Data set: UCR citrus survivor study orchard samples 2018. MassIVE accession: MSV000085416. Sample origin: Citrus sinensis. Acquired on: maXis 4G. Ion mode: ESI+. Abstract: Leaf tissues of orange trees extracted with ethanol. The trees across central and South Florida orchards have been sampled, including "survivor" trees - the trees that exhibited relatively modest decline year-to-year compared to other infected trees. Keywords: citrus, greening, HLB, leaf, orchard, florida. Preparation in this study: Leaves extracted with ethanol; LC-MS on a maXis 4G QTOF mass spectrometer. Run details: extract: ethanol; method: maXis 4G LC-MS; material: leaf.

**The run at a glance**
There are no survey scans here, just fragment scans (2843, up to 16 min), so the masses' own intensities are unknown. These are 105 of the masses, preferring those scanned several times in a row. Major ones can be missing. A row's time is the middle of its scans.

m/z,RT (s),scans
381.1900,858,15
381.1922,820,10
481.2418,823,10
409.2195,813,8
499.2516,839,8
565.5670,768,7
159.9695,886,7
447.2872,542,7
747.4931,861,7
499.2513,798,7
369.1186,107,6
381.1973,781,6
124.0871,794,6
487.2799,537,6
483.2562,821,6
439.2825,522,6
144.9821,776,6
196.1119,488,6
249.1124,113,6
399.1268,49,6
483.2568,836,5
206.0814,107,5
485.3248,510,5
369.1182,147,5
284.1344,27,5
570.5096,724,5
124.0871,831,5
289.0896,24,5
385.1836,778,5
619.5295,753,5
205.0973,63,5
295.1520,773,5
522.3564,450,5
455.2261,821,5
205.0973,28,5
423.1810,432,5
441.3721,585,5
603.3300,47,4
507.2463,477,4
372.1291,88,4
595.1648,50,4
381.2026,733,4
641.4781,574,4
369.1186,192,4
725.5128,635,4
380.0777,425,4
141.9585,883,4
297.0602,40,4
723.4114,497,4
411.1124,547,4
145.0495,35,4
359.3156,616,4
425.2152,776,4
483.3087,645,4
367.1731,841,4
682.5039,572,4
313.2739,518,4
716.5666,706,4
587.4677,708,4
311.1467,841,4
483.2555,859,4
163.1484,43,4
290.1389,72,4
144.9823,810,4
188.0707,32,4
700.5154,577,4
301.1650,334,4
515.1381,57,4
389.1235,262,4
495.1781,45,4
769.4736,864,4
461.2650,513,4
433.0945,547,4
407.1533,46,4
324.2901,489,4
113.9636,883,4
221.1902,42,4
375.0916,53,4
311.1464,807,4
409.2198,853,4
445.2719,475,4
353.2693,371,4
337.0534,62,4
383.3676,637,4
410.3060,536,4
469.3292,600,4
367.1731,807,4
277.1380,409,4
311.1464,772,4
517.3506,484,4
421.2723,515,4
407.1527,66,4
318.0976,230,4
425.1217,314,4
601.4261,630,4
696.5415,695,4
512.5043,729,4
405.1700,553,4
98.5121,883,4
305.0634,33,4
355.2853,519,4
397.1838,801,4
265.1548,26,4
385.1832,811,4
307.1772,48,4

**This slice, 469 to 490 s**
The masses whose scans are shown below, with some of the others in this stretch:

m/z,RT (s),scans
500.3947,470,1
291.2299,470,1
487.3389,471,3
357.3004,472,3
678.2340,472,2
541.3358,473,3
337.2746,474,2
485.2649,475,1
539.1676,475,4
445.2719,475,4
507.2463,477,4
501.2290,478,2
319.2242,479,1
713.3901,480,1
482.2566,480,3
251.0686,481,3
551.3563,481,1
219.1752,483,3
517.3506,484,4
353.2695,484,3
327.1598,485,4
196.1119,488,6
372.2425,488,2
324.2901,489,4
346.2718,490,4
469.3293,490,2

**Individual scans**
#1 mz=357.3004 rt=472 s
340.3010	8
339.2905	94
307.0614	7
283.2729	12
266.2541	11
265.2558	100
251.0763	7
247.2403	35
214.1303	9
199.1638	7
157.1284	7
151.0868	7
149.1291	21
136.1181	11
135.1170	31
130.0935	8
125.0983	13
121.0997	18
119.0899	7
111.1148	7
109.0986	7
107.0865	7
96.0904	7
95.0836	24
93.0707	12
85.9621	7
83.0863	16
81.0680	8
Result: The ion is C21H41O4+. A better scan would help confirm this.

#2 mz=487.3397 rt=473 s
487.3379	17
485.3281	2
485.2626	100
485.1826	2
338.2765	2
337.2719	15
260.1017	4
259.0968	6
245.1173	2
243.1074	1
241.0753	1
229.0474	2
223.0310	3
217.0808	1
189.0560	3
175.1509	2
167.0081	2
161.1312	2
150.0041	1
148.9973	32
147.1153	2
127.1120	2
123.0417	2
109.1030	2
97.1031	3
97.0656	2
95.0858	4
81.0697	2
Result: Best ion formula, uncertain: C30H47O5+. A better scan would help confirm this. Some main peaks are unassigned, so the spectrum may be mixed.

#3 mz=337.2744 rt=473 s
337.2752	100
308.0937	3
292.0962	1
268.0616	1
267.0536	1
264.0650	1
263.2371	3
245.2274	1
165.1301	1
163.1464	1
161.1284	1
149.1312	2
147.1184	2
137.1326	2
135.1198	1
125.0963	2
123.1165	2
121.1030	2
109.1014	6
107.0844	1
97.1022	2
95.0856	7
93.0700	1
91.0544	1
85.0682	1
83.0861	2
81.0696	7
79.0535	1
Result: The ion is C21H37O3+.
Fragment ions: 337.2752 = C21H37O3+ precursor; 263.2371 = C18H31O+ loss of C3H6O2; 245.2274 = C18H29+ loss of C3H8O3; 137.1326 = C10H17+; 125.0963 = C8H13O+; 123.1165 = C9H15+; 109.1014 = C8H13+; 95.0856 = C7H11+; 93.0700 = C7H9+; 91.0544 = C7H7+; 83.0861 = C6H11+; 81.0696 = C6H9+; 79.0535 = C6H7+

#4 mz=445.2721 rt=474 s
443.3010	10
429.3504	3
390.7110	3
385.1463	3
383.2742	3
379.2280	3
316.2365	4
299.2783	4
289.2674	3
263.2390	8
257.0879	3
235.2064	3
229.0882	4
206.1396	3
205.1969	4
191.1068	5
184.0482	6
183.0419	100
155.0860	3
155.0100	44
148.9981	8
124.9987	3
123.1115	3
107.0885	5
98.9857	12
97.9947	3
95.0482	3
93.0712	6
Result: Best ion formula, uncertain: C23H42O6P+. This ion alone may not settle the call.
Fragment ions: 191.1068 = C12H15O2+; 183.0419 = C5H12O5P+; 155.0100 = C3H8O5P+

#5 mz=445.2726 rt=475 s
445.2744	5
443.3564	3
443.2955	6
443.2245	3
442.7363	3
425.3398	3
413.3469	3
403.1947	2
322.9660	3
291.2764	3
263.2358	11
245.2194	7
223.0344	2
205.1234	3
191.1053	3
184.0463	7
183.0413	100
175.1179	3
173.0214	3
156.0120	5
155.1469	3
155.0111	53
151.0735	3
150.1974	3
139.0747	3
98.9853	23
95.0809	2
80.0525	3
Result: Best ion formula, uncertain: C22H41N2O5S+. A better scan would help confirm this.

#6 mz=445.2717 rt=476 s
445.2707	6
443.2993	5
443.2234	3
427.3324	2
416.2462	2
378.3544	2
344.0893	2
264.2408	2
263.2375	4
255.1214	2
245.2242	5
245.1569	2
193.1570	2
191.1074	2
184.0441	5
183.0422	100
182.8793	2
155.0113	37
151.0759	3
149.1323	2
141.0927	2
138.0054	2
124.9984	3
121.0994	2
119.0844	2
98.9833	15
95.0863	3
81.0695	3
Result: Best ion formula, uncertain: C23H42O6P+. This ion alone may not settle the call.
Fragment ions: 445.2707 = C23H42O6P+ precursor; 263.2375 = C18H31O+; 183.0422 = C5H12O5P+; 155.0113 = C3H8O5P+; 98.9833 = H4O4P+

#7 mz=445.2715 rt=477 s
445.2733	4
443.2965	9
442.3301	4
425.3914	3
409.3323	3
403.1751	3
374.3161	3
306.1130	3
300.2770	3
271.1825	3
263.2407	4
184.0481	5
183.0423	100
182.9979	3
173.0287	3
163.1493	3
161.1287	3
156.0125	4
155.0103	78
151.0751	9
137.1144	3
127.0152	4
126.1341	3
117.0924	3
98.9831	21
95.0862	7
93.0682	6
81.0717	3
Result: Best ion formula, uncertain: C22H41N2O5S+. A better scan would help confirm this.

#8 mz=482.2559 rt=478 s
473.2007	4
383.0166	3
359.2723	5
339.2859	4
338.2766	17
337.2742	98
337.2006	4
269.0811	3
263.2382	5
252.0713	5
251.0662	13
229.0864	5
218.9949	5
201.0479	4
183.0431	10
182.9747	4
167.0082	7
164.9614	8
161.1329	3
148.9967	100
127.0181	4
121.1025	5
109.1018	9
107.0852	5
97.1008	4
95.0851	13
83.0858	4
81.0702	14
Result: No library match. Formula: undetermined. By mass alone: 109.1018 C8H13+, 107.0852 C8H11+, 95.0851 C7H11+, 81.0702 C6H9+.

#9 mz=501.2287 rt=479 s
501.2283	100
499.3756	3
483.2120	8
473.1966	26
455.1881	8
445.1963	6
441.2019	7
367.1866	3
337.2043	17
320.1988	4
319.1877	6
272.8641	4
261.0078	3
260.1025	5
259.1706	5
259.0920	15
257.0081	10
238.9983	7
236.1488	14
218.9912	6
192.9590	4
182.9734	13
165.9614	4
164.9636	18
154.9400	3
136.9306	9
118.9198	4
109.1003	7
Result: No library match. Formula: undetermined. Mass differences fit C2H4 to 473.1966, C2H6O to 455.1881.

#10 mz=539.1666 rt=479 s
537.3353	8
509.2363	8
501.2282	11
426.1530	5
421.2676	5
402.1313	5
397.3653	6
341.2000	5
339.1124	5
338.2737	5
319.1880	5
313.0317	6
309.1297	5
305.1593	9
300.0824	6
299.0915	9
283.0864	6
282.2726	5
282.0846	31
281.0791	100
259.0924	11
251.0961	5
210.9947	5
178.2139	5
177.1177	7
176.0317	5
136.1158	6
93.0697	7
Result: Best ion formula, uncertain: C30H28NaO8+.
Fragment ions: 313.0317 = C14H10NaO7+; 299.0915 = C17H15O5+; 281.0791 = C15H14NaO4+; 93.0697 = C7H9+

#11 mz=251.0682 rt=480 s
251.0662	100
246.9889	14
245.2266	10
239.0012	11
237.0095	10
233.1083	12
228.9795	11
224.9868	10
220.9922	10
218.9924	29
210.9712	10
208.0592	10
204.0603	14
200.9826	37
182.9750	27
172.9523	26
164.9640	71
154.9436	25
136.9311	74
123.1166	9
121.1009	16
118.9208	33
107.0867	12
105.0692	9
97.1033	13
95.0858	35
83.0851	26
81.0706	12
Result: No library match. Formula: undetermined. By mass alone: 105.0692 C8H9+, 95.0858 C7H11+, 83.0851 C6H11+, 81.0706 C6H9+.

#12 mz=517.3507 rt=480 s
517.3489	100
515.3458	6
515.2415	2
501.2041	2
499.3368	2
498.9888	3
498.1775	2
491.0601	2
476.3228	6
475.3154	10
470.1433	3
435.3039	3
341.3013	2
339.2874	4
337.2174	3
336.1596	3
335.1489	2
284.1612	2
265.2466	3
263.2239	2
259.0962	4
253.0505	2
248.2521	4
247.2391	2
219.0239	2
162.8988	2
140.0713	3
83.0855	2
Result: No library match. Formula: undetermined. By mass alone: 140.0713 C7H10NO2+, 83.0855 C6H11+.

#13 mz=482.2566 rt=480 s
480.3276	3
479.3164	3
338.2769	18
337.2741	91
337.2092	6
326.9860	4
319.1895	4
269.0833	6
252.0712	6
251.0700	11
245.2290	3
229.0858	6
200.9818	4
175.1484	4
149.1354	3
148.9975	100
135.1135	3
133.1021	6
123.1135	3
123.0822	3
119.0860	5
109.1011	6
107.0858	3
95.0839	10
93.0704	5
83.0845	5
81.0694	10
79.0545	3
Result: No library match. Formula: undetermined. By mass alone: 109.1011 C8H13+, 81.0694 C6H9+.

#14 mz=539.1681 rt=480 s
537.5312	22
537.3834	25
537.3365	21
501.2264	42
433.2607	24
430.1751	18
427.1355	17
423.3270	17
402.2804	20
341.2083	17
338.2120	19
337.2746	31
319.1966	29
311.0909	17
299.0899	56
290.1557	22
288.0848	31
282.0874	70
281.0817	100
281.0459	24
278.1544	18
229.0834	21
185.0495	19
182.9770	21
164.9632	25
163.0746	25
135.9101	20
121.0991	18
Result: Best ion formula, uncertain: C30H28NaO8+. A better scan would help confirm this.

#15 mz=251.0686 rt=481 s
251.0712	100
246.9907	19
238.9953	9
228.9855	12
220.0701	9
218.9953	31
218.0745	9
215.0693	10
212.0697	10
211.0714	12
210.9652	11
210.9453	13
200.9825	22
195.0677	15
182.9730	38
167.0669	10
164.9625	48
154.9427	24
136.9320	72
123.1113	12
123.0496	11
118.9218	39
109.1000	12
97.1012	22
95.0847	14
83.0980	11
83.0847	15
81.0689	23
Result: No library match. Formula: undetermined. By mass alone: 97.1012 C7H13+.

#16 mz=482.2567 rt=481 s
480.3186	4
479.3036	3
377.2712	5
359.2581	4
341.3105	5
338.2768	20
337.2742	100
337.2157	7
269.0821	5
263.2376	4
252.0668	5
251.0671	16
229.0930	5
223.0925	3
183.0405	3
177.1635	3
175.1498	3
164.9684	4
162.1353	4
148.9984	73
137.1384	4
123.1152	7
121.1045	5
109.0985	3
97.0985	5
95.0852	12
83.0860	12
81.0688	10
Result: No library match. Formula: undetermined. By mass alone: 95.0852 C7H11+, 83.0860 C6H11+.

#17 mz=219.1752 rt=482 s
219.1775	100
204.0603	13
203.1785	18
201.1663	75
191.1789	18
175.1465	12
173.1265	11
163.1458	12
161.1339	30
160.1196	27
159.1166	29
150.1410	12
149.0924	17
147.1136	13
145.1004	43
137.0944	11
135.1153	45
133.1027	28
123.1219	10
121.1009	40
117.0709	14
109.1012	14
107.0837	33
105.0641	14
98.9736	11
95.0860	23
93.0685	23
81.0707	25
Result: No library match. Formula: undetermined. By mass alone: 159.1166 C12H15+, 145.1004 C11H13+, 121.1009 C9H13+, 109.1012 C8H13+, 95.0860 C7H11+.

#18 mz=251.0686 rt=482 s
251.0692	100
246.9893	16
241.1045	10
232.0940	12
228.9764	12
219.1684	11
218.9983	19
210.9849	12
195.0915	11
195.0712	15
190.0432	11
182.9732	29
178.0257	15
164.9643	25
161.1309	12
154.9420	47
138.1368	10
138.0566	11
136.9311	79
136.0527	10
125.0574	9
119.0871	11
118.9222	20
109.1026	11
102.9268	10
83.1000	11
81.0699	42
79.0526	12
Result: Best ion formula, uncertain: C14H12NaO3+. Some main peaks are unassigned, so the spectrum may be mixed.

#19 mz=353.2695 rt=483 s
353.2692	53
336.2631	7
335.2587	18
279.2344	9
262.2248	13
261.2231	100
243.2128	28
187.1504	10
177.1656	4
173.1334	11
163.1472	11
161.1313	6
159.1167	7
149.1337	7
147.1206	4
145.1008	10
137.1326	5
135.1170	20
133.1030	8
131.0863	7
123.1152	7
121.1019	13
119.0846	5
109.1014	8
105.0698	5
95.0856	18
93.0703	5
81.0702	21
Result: The ion is C21H37O4+. A better scan would help confirm this.

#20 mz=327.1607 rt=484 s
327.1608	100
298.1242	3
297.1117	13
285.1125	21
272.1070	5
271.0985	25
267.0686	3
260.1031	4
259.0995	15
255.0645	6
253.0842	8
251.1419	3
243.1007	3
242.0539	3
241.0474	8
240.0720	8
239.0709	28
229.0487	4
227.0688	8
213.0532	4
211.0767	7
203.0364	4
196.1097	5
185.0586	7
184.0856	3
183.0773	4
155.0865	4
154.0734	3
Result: The ion is C20H23O4+. A better scan would help confirm this.

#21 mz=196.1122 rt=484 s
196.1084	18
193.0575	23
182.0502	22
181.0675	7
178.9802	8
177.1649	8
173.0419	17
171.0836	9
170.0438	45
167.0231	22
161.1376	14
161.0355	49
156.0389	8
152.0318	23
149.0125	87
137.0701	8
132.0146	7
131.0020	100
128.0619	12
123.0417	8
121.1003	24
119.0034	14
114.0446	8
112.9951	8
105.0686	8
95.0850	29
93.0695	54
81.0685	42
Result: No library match. Formula: undetermined.

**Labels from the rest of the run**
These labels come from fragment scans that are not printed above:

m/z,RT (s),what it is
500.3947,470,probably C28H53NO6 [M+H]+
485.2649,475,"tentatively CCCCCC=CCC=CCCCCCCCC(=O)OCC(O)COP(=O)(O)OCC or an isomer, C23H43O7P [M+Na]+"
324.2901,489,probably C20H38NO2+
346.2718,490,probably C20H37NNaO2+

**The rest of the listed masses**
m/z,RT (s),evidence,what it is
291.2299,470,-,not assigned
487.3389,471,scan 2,tentatively C30H47O5+ (the spectrum may be mixed)
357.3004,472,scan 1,probably C21H41O4+
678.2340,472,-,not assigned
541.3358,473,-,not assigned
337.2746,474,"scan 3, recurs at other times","C21H37O3+ (perhaps background, or a peak's tail)"
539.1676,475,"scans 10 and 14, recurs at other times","tentatively C30H28NaO8+ (perhaps background, or a peak's tail)"
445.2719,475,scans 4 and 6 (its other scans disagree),tentatively C23H42O6P+
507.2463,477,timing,probably [M+2Na-H]+ of the molecule that gives 485.2649 (tentatively CCCCCC=CCC=CCCCCCCCC(=O)OCC(O)COP(=O)(O)OCC or an isomer)
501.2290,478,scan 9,not assigned
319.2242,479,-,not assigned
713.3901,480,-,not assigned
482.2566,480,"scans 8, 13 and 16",not assigned
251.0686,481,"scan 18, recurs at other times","tentatively C14H12NaO3+ (the spectrum may be mixed) (perhaps background, or a peak's tail)"
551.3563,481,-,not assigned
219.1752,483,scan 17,not assigned
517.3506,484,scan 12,not assigned
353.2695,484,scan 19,probably C21H37O4+
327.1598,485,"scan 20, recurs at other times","probably C20H23O4+ (perhaps background, or a peak's tail)"
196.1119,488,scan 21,not assigned
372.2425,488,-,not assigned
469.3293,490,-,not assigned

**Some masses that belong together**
- At 475 s, 2 masses probably come from one molecule, tentatively CCCCCC=CCC=CCCCCCCCC(=O)OCC(O)COP(=O)(O)OCC or an isomer (C23H43O7P): 485.2649 [M+Na]+ and 507.2463 [M+2Na-H]+.